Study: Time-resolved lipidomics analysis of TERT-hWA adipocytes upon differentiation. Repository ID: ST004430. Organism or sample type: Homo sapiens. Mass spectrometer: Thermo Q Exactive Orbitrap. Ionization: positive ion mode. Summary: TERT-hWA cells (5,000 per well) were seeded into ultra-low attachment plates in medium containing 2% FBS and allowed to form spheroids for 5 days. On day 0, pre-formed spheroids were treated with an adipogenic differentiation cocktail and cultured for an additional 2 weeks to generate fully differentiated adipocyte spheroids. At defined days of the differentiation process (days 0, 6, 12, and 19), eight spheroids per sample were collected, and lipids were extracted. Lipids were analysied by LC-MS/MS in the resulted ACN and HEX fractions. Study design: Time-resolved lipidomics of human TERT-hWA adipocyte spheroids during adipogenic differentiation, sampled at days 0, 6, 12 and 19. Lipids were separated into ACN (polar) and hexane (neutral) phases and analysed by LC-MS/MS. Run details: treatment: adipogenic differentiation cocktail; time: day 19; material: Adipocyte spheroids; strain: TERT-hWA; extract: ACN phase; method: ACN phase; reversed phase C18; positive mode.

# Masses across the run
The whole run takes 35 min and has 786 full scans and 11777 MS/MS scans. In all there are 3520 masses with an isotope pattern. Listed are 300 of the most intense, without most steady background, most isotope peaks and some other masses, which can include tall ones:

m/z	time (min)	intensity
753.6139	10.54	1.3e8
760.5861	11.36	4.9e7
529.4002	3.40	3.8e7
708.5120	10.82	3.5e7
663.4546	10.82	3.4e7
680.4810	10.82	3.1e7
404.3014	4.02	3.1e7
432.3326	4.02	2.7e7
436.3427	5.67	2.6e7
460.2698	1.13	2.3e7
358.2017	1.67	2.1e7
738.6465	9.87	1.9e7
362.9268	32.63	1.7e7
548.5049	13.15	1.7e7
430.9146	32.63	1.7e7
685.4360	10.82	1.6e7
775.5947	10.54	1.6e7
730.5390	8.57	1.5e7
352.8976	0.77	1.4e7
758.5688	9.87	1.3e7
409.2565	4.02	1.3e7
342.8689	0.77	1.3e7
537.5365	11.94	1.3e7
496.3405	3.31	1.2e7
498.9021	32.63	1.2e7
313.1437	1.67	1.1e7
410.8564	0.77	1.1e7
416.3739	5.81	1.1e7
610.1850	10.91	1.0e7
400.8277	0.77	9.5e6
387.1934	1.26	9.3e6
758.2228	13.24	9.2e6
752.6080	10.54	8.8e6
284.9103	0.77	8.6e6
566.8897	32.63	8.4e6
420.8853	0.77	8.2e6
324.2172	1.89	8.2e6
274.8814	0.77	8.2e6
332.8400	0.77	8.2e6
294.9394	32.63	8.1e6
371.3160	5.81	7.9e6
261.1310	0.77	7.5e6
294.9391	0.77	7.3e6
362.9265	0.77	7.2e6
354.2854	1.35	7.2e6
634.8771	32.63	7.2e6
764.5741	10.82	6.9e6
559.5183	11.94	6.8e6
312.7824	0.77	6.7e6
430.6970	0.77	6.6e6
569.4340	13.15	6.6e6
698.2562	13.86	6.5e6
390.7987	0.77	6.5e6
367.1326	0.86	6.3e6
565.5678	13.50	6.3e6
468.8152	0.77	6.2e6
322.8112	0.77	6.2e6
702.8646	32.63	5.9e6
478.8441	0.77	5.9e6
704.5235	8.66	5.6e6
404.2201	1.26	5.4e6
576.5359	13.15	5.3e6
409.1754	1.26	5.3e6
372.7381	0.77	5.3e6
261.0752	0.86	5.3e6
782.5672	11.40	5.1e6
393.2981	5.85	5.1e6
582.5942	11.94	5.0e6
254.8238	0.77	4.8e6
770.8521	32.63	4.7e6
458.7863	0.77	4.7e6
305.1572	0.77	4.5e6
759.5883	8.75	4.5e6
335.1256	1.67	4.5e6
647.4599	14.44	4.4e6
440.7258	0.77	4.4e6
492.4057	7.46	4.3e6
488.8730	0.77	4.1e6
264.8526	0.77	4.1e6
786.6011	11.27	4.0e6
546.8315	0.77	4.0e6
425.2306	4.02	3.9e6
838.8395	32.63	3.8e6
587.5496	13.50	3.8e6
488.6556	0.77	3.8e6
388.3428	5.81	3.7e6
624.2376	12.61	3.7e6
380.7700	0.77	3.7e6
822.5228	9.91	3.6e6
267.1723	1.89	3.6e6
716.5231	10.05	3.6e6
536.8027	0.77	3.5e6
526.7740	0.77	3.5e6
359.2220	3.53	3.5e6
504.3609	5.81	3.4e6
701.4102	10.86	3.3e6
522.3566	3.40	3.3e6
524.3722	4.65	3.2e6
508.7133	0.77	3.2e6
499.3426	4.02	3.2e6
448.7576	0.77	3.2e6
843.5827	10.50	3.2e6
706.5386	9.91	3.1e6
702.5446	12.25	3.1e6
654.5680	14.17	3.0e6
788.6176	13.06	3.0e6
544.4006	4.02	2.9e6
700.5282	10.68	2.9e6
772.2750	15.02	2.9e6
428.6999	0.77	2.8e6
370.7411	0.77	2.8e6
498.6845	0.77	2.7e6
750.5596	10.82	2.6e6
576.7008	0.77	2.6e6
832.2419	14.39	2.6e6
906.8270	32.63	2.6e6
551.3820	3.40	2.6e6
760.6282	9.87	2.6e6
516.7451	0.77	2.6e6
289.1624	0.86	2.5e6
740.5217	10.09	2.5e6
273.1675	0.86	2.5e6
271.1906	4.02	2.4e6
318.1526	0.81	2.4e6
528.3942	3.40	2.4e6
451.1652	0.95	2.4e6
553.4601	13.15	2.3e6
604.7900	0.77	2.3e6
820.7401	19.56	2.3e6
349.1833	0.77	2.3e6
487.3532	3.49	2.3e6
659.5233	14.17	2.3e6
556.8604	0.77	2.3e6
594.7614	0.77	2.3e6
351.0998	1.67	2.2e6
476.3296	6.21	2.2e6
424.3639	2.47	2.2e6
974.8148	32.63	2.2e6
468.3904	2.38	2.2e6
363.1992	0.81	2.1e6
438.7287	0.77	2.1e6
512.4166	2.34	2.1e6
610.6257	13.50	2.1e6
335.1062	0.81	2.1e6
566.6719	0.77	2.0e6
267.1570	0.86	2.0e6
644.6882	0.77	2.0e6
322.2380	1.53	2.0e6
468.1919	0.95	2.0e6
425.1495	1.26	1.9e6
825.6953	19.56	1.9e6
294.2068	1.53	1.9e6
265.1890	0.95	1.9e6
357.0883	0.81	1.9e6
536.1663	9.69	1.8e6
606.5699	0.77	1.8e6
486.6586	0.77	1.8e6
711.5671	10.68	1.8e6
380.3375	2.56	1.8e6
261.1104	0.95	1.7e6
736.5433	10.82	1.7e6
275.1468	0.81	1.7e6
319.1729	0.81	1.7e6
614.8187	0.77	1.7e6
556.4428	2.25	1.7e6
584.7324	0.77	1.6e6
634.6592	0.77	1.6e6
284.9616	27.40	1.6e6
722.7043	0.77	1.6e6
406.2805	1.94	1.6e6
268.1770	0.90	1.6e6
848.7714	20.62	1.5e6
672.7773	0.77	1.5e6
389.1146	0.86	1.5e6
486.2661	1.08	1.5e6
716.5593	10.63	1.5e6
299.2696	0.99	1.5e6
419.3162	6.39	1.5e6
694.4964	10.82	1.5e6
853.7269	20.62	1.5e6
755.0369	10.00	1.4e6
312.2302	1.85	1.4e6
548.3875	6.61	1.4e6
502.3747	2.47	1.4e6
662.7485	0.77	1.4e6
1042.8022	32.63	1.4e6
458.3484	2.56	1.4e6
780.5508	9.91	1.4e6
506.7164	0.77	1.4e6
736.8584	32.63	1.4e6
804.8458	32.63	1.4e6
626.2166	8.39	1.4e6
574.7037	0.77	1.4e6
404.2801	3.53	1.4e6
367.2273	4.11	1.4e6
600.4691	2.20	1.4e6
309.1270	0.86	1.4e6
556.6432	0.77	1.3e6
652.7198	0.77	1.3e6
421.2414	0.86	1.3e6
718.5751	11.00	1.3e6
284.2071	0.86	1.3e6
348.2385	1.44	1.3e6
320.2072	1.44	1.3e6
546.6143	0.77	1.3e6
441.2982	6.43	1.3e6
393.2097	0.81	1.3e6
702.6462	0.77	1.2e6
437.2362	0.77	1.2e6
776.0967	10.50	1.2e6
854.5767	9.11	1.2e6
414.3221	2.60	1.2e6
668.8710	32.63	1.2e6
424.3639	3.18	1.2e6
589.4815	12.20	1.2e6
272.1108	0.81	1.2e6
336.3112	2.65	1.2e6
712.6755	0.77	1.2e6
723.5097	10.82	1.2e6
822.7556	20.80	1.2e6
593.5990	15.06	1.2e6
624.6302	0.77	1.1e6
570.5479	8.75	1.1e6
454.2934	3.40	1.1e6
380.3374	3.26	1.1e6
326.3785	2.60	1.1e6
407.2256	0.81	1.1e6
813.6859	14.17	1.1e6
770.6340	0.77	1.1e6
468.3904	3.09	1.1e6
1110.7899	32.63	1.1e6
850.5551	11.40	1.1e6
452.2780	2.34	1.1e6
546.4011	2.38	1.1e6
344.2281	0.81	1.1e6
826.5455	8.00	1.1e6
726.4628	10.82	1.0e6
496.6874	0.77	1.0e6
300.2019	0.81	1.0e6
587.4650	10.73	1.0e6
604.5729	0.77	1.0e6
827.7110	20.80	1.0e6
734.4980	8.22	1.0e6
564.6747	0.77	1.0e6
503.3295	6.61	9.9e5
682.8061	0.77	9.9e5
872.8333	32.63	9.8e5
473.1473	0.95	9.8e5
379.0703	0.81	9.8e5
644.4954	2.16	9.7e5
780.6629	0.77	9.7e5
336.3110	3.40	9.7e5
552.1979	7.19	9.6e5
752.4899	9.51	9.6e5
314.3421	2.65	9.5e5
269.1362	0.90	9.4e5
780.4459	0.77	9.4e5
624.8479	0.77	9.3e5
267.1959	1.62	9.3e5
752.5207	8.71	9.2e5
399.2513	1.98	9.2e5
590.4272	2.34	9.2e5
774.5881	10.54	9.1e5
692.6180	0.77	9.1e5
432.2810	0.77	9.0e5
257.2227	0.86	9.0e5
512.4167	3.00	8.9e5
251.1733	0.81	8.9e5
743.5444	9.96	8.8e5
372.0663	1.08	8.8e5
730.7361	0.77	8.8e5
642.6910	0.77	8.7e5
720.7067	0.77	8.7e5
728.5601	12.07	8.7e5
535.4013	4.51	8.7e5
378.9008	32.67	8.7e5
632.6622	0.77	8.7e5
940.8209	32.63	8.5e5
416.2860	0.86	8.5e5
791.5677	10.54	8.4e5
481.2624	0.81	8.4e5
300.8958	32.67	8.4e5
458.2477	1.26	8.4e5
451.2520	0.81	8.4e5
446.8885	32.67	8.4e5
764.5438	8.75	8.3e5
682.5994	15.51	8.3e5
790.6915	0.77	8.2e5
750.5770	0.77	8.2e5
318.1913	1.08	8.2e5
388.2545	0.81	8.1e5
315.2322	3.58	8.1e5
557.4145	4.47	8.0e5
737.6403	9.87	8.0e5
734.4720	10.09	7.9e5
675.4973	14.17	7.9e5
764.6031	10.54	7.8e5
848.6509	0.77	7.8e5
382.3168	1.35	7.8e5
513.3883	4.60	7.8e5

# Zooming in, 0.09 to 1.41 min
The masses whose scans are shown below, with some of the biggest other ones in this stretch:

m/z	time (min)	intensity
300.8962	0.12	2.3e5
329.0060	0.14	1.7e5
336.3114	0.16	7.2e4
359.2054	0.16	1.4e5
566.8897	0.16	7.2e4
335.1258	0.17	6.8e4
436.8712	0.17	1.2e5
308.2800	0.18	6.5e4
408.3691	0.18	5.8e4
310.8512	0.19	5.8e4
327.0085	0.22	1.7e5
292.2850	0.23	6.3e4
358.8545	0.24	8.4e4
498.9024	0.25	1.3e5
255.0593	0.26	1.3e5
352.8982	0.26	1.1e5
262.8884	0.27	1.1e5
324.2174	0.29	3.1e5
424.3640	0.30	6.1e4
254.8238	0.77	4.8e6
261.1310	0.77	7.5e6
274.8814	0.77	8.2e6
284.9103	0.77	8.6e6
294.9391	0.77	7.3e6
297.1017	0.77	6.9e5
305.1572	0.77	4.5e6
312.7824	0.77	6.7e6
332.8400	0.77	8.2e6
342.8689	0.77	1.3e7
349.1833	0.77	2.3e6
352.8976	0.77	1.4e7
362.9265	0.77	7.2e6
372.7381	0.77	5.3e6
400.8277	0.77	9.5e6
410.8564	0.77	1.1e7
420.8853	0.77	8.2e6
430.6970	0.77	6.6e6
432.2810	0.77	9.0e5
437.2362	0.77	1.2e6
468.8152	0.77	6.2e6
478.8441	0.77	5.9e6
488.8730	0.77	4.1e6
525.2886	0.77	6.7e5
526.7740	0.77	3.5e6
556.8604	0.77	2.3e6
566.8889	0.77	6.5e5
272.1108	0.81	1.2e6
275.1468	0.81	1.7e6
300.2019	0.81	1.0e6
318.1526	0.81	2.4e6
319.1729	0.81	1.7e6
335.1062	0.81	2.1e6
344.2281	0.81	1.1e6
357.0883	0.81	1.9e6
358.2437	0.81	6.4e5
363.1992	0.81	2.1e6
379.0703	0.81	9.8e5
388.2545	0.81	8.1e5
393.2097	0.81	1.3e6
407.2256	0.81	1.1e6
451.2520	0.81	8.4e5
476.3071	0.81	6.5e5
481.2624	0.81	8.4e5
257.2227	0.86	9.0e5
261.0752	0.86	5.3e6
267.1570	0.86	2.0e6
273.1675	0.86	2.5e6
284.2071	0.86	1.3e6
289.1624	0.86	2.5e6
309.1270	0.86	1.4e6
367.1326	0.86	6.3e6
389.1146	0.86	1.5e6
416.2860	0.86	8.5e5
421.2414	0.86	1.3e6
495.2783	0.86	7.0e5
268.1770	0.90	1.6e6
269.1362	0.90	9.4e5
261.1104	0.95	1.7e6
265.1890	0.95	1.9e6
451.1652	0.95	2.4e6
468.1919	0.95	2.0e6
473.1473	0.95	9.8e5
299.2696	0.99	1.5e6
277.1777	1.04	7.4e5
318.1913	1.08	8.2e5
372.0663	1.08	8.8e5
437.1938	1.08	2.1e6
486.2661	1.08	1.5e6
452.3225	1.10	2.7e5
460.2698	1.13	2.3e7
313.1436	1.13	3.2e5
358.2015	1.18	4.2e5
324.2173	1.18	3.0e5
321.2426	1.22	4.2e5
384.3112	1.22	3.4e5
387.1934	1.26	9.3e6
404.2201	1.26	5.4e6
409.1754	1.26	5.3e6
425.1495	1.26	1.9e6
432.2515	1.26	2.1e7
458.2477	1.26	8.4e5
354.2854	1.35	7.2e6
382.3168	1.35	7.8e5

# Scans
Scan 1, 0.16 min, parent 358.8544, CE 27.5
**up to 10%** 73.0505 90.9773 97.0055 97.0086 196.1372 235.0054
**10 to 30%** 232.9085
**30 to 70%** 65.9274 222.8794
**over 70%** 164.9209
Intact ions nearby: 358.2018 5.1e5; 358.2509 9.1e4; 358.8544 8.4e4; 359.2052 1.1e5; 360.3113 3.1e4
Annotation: Reads as inorganic or metal-containing ion. The spectrum may be mixed.

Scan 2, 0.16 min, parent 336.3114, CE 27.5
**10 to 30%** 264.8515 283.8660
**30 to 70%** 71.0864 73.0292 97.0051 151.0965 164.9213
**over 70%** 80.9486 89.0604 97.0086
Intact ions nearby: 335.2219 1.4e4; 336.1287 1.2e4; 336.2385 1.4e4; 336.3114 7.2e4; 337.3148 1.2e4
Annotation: Ion formula C18H42NO4+; adduct and structure open. This scan alone may not settle the call. Some main peaks are unassigned, so the spectrum may be mixed. The spectrum may be mixed.

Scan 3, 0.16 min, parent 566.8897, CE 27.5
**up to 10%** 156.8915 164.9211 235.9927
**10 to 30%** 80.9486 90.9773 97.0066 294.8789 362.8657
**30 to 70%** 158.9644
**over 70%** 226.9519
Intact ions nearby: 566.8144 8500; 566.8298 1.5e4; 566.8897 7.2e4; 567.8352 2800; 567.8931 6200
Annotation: Reads as salt cluster ion.

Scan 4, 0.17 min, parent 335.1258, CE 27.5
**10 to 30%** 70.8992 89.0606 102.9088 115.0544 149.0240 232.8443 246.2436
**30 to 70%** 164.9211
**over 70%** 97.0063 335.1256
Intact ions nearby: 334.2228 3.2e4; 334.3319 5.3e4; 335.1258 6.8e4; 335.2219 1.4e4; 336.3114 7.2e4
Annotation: Ion formula C19H20NaO4+; adduct and structure open. This ion alone may not settle the call.

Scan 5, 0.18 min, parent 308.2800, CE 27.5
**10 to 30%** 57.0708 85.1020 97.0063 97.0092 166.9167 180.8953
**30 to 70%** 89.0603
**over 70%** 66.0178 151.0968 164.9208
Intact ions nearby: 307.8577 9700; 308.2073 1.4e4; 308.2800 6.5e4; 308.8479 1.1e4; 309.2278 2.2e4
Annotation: Ion formula probably C16H38NO4+. This scan alone may not settle the call.

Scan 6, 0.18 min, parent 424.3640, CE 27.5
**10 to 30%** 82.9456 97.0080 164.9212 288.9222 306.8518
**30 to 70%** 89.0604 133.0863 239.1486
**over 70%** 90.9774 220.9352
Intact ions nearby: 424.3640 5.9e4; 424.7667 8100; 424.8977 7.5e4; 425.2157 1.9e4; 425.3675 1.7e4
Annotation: Ion formula probably C22H50NO6+. Some main peaks are unassigned, so the spectrum may be mixed.

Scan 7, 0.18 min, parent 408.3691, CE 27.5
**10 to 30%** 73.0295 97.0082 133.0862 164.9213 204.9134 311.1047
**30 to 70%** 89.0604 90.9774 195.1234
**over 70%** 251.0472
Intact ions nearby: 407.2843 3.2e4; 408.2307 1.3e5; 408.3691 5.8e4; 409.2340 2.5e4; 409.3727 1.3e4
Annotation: Ion formula probably C22H50NO5+. Some main peaks are unassigned, so the spectrum may be mixed. The spectrum may be mixed.

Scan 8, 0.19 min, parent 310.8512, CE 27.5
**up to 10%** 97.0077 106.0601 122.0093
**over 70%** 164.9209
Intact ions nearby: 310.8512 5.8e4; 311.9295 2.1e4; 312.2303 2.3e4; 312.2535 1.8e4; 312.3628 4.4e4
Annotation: Reads as inorganic or metal-containing ion.

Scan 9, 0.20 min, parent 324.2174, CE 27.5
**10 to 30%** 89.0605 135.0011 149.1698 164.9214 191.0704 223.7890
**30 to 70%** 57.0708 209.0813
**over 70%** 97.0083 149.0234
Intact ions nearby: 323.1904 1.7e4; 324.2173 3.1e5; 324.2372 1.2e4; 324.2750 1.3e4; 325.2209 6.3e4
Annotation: Ion formula C18H30NO4+; adduct and structure open. This scan alone may not settle the call. Some main peaks are unassigned, so the spectrum may be mixed.

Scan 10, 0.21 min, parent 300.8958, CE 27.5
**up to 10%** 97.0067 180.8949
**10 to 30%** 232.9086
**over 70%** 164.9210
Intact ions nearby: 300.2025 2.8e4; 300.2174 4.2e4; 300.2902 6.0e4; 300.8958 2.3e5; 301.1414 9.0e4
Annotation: Reads as inorganic or metal-containing ion.

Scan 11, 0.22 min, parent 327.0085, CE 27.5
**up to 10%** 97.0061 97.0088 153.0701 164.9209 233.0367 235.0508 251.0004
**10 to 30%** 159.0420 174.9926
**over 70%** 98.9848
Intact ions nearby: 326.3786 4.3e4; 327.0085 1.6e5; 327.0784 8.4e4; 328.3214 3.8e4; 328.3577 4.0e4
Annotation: Ion formula probably C9H19Cl3O4P+.

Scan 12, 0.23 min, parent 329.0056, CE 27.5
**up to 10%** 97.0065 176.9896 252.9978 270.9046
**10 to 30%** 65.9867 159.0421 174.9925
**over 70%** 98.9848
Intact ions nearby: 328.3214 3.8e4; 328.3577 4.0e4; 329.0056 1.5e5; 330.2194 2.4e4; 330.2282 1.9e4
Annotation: Ion formula probably C9H19Cl3O4P+. The selected precursor is its M+2 isotope peak.

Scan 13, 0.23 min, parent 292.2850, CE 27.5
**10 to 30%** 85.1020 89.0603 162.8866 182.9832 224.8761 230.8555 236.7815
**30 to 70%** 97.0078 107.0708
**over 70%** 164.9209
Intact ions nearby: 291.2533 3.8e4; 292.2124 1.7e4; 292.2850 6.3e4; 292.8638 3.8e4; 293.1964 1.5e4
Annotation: Ion formula C16H38NO3+; adduct and structure open. This scan alone may not settle the call. Some main peaks are unassigned, so the spectrum may be mixed.

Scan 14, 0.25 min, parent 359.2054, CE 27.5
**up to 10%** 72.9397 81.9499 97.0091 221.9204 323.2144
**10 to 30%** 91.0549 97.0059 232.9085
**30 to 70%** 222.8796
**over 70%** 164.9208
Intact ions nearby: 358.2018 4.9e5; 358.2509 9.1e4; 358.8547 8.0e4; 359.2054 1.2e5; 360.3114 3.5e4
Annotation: Ion formula probably C21H28NO4+. The selected precursor is its M+1 isotope peak.

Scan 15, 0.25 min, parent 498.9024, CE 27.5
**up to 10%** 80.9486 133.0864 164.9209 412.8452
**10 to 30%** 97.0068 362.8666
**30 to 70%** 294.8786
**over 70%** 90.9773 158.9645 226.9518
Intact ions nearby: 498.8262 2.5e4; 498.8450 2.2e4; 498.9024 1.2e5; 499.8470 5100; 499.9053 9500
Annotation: Reads as salt cluster ion.

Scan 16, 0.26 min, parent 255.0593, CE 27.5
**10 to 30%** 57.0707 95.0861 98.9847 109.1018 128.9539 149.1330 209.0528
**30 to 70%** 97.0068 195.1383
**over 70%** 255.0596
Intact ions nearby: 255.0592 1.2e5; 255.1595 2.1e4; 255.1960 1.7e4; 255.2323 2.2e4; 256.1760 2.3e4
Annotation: Losses from the precursor: CH2O2 to 209.0528.

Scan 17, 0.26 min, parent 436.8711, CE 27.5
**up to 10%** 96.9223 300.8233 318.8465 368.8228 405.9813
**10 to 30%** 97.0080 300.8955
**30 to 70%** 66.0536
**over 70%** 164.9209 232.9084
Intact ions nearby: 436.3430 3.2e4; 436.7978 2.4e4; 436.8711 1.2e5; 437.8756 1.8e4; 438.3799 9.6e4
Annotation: Reads as inorganic or metal-containing ion.

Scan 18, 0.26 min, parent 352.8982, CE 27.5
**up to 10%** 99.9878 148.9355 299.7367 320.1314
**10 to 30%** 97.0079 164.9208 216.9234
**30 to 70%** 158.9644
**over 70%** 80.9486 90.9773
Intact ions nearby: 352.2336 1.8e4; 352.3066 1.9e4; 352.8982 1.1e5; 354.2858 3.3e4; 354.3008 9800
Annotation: Reads as inorganic or metal-containing ion.

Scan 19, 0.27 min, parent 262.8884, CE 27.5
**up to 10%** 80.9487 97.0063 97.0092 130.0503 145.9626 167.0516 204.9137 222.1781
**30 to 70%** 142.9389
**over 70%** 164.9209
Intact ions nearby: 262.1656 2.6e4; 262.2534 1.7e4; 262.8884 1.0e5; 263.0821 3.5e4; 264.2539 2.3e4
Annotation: Reads as inorganic or metal-containing ion.

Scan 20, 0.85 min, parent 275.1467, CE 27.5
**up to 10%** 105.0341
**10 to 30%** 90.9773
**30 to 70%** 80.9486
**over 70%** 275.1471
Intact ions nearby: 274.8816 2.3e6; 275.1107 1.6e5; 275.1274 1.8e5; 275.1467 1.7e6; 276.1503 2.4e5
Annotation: Ion formula probably C11H24NaO6+. This ion alone may not settle the call. The spectrum may be mixed.

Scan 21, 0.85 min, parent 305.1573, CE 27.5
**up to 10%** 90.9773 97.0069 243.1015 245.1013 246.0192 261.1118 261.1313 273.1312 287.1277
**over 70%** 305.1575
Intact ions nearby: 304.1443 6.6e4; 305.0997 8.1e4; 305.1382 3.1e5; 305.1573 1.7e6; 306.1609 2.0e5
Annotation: Ion formula C12H26NaO7+; adduct and structure open.

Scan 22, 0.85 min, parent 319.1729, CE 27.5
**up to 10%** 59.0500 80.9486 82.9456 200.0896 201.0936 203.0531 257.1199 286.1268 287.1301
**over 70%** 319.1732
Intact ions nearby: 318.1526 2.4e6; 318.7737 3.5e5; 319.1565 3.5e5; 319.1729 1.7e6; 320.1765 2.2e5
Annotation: Ion formula probably C13H28NaO7+. This ion alone may not settle the call.

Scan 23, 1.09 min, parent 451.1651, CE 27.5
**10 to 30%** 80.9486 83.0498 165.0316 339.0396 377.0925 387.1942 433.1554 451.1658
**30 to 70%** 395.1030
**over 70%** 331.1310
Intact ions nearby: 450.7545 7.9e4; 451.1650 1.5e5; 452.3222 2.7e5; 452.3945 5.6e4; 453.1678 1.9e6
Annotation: Losses from the precursor: H2O to 433.1554, C4H8 to 395.1030. Formula candidates: C19H33O8P2+, score 0.80; C20H33ClO7P+, score 0.09. If right, neutral C19H32O8P2, [M+H]+. Assuming C19H33O8P2+: fragments: 433.1554 C19H31O7P2+, 395.1030 C15H25O8P2+, 377.0925 C15H23O7P2+, 339.0396 C11H17O8P2+, 165.0316 C5H10O4P+, 83.0498 C5H7O+.

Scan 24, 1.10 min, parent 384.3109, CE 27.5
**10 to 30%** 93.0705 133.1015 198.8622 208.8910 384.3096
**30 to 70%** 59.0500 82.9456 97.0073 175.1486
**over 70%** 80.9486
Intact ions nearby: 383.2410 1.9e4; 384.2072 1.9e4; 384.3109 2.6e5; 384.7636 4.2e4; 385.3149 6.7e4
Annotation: By mass alone: 133.1015 C10H13+, 93.0705 C7H9+.

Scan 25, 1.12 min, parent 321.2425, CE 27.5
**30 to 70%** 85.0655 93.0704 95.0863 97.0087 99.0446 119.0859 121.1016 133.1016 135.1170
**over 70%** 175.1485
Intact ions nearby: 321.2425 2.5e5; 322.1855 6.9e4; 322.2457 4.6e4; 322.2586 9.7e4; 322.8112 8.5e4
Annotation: C20H33O3+; most likely C20H32O3 as [M+H]+. No structure assigned.
Peak formulas, by exact mass: 175.1485: C13H19+; 135.1170: C10H15+; 133.1016: C10H13+; 121.1016: C9H13+; 119.0859: C9H11+; 99.0446: C5H7O2+; 95.0863: C7H11+; 93.0704: C7H9+; 85.0655: C5H9O+

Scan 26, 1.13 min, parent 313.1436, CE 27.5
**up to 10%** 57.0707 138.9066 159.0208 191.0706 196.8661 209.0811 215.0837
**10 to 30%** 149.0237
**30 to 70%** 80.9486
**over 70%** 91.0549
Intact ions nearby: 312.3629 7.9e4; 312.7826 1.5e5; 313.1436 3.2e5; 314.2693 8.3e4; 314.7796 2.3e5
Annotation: [M+H]+ of C19H20O4; probably Benzyl butyl phthalate, CCCCOC(=O)c1ccccc1C(=O)OCc1ccccc1 or a near isomer. Class: Benzene and substituted derivatives.
Peak formulas, by exact mass: 209.0811: C11H13O4+; 191.0706: C11H11O3+; 149.0237: C8H5O3+; 91.0549: C7H7+

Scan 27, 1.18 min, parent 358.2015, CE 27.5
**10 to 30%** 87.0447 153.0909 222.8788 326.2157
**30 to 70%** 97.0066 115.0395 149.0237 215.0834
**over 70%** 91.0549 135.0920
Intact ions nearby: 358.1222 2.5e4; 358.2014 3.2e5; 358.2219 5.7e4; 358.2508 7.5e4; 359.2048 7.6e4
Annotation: Ion formula probably C21H28NO4+. This scan alone may not settle the call.
Peak formulas, by exact mass: 153.0909: C9H13O2+; 149.0237: C8H5O3+; 115.0395: C5H7O3+; 91.0549: C7H7+; 87.0447: C4H7O2+

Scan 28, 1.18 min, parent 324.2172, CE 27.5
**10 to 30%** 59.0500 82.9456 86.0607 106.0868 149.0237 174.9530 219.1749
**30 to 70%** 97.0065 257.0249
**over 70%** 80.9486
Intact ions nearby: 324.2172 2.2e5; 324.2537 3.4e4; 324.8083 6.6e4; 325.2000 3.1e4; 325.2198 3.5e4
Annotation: Ion formula probably C18H30NO4+. Some main peaks are unassigned, so the spectrum may be mixed.

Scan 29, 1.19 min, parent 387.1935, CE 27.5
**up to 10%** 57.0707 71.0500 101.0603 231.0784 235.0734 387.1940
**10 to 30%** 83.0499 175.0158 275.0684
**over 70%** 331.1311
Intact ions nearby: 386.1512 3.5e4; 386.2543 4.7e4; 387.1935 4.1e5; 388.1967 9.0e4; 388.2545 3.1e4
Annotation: Ion formula probably C21H27N2O5+.

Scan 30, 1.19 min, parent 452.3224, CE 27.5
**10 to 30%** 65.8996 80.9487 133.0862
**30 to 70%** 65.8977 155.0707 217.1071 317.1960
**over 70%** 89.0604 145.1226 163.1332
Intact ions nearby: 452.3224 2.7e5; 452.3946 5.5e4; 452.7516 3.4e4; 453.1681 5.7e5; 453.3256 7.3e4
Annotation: [M+NH4]+ of C22H42O8; best candidate, uncertain: Bis[2-(2-butoxyethoxy)ethyl] hexandioate, CCCCOCCOCCOC(=O)CCCCC(=O)OCCOCCOCCCC.
Peak formulas, by exact mass: 217.1071: C10H17O5+; 163.1332: C8H19O3+; 155.0707: C8H11O3+; 145.1226: C8H17O2+; 133.0862: C6H13O3+; 89.0604: C4H9O2+
Possible structures for C22H42O8 [M+NH4]+ (probability): 69% Bis[2-(2-butoxyethoxy)ethyl] hexandioate, CCCCOCCOCCOC(=O)CCCCC(=O)OCCOCCOCCCC; 31% something else

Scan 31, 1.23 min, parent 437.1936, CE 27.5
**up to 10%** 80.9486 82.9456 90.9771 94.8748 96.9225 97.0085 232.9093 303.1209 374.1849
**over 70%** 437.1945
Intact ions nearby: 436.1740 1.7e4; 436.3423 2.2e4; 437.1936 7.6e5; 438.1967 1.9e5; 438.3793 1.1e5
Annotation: Ion formula probably C24H30NaO6+. This scan alone may not settle the call.

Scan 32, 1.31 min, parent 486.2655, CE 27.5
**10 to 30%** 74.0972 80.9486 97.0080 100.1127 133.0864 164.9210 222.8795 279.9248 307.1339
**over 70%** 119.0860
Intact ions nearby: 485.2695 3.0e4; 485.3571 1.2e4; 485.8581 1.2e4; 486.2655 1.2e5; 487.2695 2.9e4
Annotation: By mass alone: 133.0864 C6H13O3+, 119.0860 C9H11+, 100.1127 C6H14N+. Formula candidates: C31H36NO4+, score 0.13.

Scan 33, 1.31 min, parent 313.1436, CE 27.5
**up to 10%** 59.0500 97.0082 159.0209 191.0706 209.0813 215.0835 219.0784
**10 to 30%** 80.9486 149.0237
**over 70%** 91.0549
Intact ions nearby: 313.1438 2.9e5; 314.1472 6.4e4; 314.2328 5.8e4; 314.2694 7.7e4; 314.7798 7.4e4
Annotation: [M+H]+ of C19H20O4; probably Benzyl butyl phthalate, CCCCOC(=O)c1ccccc1C(=O)OCc1ccccc1 or a near isomer. Class: Benzene and substituted derivatives.
Peak formulas, by exact mass: 209.0813: C11H13O4+; 191.0706: C11H11O3+; 149.0237: C8H5O3+; 91.0549: C7H7+

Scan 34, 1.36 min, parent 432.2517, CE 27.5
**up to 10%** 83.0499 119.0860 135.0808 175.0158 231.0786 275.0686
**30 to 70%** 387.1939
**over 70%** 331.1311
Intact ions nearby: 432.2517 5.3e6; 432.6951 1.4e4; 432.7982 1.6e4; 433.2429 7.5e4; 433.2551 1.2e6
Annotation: Losses from the precursor: C2H7N to 387.1939. Formula candidates: C21H39NO6P+, score 0.84. If right, neutral C21H38NO6P, [M+H]+. Assuming C21H39NO6P+: assigned product ions: 387.1939 C19H32O6P+, 331.1311 C15H24O6P+, 275.0686 C11H16O6P+, 175.0158 C6H8O4P+, 119.0860 C9H11+.

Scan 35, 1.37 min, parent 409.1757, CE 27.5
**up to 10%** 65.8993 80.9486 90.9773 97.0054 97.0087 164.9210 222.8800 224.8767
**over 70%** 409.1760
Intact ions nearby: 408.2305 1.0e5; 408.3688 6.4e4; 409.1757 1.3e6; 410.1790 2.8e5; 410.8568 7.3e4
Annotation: Appears at about the same time as scan 29, and together they fit one molecule, C21H26N2O5, as [M+H]+ there and [M+Na]+ here. The ion is then C21H26N2NaO5+.

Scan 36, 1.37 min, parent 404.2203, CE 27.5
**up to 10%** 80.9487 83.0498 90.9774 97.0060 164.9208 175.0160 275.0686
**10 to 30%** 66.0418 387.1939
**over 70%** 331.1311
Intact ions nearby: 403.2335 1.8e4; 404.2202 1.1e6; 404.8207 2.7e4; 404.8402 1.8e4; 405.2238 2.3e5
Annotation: Elutes with scan 29, and together they fit one molecule, C21H26N2O5, as [M+H]+ there and [M+NH4]+ here. From this scan alone: Reads as metal adduct ion.

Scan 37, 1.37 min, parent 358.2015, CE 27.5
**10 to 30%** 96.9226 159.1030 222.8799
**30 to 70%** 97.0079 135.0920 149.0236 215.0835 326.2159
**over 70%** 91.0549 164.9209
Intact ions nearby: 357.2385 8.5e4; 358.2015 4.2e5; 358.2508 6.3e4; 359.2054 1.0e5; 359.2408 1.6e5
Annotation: Ion formula probably C21H28NO4+. This scan alone may not settle the call. Some main peaks are unassigned, so the spectrum may be mixed.

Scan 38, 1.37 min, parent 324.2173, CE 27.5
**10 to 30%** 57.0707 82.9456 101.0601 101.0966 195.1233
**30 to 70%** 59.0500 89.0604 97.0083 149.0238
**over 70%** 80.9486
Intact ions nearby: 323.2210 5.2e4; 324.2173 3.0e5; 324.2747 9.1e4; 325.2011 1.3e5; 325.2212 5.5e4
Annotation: C18H30NO4+; most likely C18H26O4 as [M+NH4]+. No structure assigned. Class: Benzene and substituted derivatives.
Peak formulas, by exact mass: 149.0238: C8H5O3+; 101.0966: C6H13O+; 101.0601: C5H9O2+; 59.0500: C3H7O+; 57.0707: C4H9+

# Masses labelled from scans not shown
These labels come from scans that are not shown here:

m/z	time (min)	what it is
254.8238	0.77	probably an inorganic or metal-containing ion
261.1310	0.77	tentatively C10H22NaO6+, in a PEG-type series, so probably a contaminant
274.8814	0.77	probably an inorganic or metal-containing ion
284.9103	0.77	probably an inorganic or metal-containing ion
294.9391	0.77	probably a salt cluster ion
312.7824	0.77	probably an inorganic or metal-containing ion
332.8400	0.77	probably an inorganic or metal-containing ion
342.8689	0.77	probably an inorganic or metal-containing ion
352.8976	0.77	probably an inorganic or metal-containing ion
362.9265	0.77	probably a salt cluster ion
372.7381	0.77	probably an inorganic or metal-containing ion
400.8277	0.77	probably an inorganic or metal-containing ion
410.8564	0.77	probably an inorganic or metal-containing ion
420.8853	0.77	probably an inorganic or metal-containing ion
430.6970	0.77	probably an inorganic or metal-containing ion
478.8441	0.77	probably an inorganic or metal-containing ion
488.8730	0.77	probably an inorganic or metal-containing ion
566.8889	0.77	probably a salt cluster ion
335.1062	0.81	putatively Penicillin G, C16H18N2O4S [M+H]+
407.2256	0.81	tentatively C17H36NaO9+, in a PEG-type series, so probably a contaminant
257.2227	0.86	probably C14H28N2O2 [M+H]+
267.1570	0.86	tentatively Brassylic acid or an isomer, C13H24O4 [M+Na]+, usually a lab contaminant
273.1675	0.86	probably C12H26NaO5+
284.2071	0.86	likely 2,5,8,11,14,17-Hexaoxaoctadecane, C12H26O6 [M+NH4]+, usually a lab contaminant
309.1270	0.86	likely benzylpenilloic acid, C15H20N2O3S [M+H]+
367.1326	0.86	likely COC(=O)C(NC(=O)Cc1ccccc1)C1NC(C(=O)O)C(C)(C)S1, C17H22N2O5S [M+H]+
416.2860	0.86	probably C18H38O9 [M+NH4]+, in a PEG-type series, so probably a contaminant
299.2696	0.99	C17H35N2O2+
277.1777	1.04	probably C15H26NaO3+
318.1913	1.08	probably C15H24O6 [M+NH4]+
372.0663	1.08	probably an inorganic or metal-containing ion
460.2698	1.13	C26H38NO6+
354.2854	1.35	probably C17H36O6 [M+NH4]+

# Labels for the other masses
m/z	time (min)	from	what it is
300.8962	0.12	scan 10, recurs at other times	probably an inorganic or metal-containing ion (perhaps background, or a peak's tail)
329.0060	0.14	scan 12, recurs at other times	perhaps an isotope peak of C9H19Cl3O4P+ (perhaps background, or a peak's tail)
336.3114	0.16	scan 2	probably C18H42NO4+ (the spectrum may be mixed)
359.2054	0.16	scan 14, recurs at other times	perhaps an isotope peak of C21H28NO4+ (perhaps background, or a peak's tail)
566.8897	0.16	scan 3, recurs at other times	probably a salt cluster ion (perhaps background, or a peak's tail)
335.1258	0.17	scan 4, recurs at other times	probably C19H20NaO4+ (perhaps background, or a peak's tail)
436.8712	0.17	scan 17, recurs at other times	probably an inorganic or metal-containing ion (perhaps background, or a peak's tail)
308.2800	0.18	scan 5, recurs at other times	tentatively C16H38NO4+ (perhaps background, or a peak's tail)
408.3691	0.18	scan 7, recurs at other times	tentatively C22H50NO5+ (the spectrum may be mixed) (perhaps background, or a peak's tail)
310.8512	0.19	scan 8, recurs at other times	probably an inorganic or metal-containing ion (perhaps background, or a peak's tail)
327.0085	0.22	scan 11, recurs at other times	tentatively C9H19Cl3O4P+ (perhaps background, or a peak's tail)
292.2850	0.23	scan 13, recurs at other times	probably C16H38NO3+ (the spectrum may be mixed) (perhaps background, or a peak's tail)
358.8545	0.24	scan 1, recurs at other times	probably an inorganic or metal-containing ion (perhaps background, or a peak's tail)
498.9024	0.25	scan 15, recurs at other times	probably a salt cluster ion (perhaps background, or a peak's tail)
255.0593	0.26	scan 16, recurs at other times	no label (perhaps background, or a peak's tail)
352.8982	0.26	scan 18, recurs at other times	probably an inorganic or metal-containing ion (perhaps background, or a peak's tail)
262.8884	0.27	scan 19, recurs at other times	probably an inorganic or metal-containing ion (perhaps background, or a peak's tail)
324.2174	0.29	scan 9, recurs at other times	probably C18H30NO4+ (the spectrum may be mixed) (perhaps background, or a peak's tail)
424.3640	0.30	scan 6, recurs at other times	tentatively C22H50NO6+ (the spectrum may be mixed) (perhaps background, or a peak's tail)
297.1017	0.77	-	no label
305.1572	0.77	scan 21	probably C12H26NaO7+, in a PEG-type series, so probably a contaminant
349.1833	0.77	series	probably a PEG-type polymer or detergent, in a series 44.026 Da apart in neutral mass
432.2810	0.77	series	probably a PEG-type polymer or detergent, in a series 44.026 Da apart in neutral mass
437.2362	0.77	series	probably a PEG-type polymer or detergent, in a series 44.026 Da apart in neutral mass
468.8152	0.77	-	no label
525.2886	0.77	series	probably a PEG-type polymer or detergent, in a series 44.026 Da apart in neutral mass
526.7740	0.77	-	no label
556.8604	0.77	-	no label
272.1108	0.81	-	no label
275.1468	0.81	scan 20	tentatively C11H24NaO6+ (the spectrum may be mixed), in a PEG-type series, so probably a contaminant
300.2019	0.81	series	probably a PEG-type polymer or detergent, in a series 44.026 Da apart in neutral mass
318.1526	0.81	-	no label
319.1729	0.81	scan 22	tentatively C13H28NaO7+, in a PEG-type series, so probably a contaminant
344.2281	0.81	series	probably a PEG-type polymer or detergent, in a series 44.026 Da apart in neutral mass
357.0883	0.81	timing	probably [M+Na]+ of the molecule that gives 335.1062 (putatively Penicillin G)
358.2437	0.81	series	probably a PEG-type polymer or detergent, in a series 44.026 Da apart in neutral mass
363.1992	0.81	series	probably a PEG-type polymer or detergent, in a series 44.026 Da apart in neutral mass
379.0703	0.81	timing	probably [M+2Na-H]+ of the molecule that gives 335.1062 (putatively Penicillin G)
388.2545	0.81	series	probably a PEG-type polymer or detergent, in a series 44.026 Da apart in neutral mass
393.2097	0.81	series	probably a PEG-type polymer or detergent, in a series 44.026 Da apart in neutral mass
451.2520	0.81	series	probably a PEG-type polymer or detergent, in a series 44.026 Da apart in neutral mass
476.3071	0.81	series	probably a PEG-type polymer or detergent, in a series 44.026 Da apart in neutral mass
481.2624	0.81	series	probably a PEG-type polymer or detergent, in a series 44.026 Da apart in neutral mass
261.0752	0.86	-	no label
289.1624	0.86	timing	probably [M+Na]+ of the molecule that gives 284.2071 (likely 2,5,8,11,14,17-Hexaoxaoctadecane), usually a lab contaminant
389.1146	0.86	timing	probably [M+Na]+ of the molecule that gives 367.1326 (C17H22N2O5S)
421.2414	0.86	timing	probably [M+Na]+ of the molecule that gives 416.2860 (C18H38O9), in a PEG-type series, so probably a contaminant
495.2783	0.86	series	probably a PEG-type polymer or detergent, in a series 44.026 Da apart in neutral mass
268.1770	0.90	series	probably a PEG-type polymer or detergent, in a series 44.026 Da apart in neutral mass
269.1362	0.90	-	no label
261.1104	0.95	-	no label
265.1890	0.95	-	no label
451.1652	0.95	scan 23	no label
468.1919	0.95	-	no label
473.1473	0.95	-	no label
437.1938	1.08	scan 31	tentatively C24H30NaO6+
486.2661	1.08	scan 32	no label
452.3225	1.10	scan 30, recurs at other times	tentatively Bis[2-(2-butoxyethoxy)ethyl] hexandioate, C22H42O8 [M+NH4]+, usually a lab contaminant (perhaps background, or a peak's tail)
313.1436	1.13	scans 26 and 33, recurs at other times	likely Benzyl butyl phthalate or an isomer, C19H20O4 [M+H]+, usually a lab contaminant (perhaps background, or a peak's tail)
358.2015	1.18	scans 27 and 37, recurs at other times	tentatively C21H28NO4+ (perhaps background, or a peak's tail)
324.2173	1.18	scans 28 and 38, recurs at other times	probably C18H26O4 [M+NH4]+ (perhaps background, or a peak's tail)
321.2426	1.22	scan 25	probably C20H32O3 [M+H]+
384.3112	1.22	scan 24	no label
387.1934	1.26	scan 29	tentatively C21H27N2O5+, which with 409.1754, 404.2201 and 425.1495 fits [M+H]+ of C21H26N2O5
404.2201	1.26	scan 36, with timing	probably [M+NH4]+ of the molecule that gives 387.1934 (tentatively C21H26N2O5)
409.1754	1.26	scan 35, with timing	probably [M+Na]+ of the molecule that gives 387.1934 (tentatively C21H26N2O5)
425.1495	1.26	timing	probably [M+K]+ of the molecule that gives 387.1934 (tentatively C21H26N2O5)
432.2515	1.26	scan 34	no label
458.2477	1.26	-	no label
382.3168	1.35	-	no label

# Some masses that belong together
- At 0.81 min, 3 masses probably come from one molecule, putatively Penicillin G (C16H18N2O4S): 335.1062 [M+H]+, 357.0883 [M+Na]+ and 379.0703 [M+2Na-H]+.
- At 0.86 min, 2 masses probably come from one molecule, likely COC(=O)C(NC(=O)Cc1ccccc1)C1NC(C(=O)O)C(C)(C)S1 (C17H22N2O5S): 367.1326 [M+H]+ and 389.1146 [M+Na]+.
- At 0.86 min, 2 masses probably come from one molecule, likely 2,5,8,11,14,17-Hexaoxaoctadecane (C12H26O6), usually a lab contaminant: 284.2071 [M+NH4]+ and 289.1624 [M+Na]+.
- At 0.86 min, 2 masses probably come from one molecule, C18H38O9, in a PEG-type series, so probably a contaminant: 416.2860 [M+NH4]+ and 421.2414 [M+Na]+.
- At 1.26 min, 4 masses probably come from one molecule, C21H26N2O5: 387.1934 [M+H]+, 409.1754 [M+Na]+, 404.2201 [M+NH4]+ and 425.1495 [M+K]+.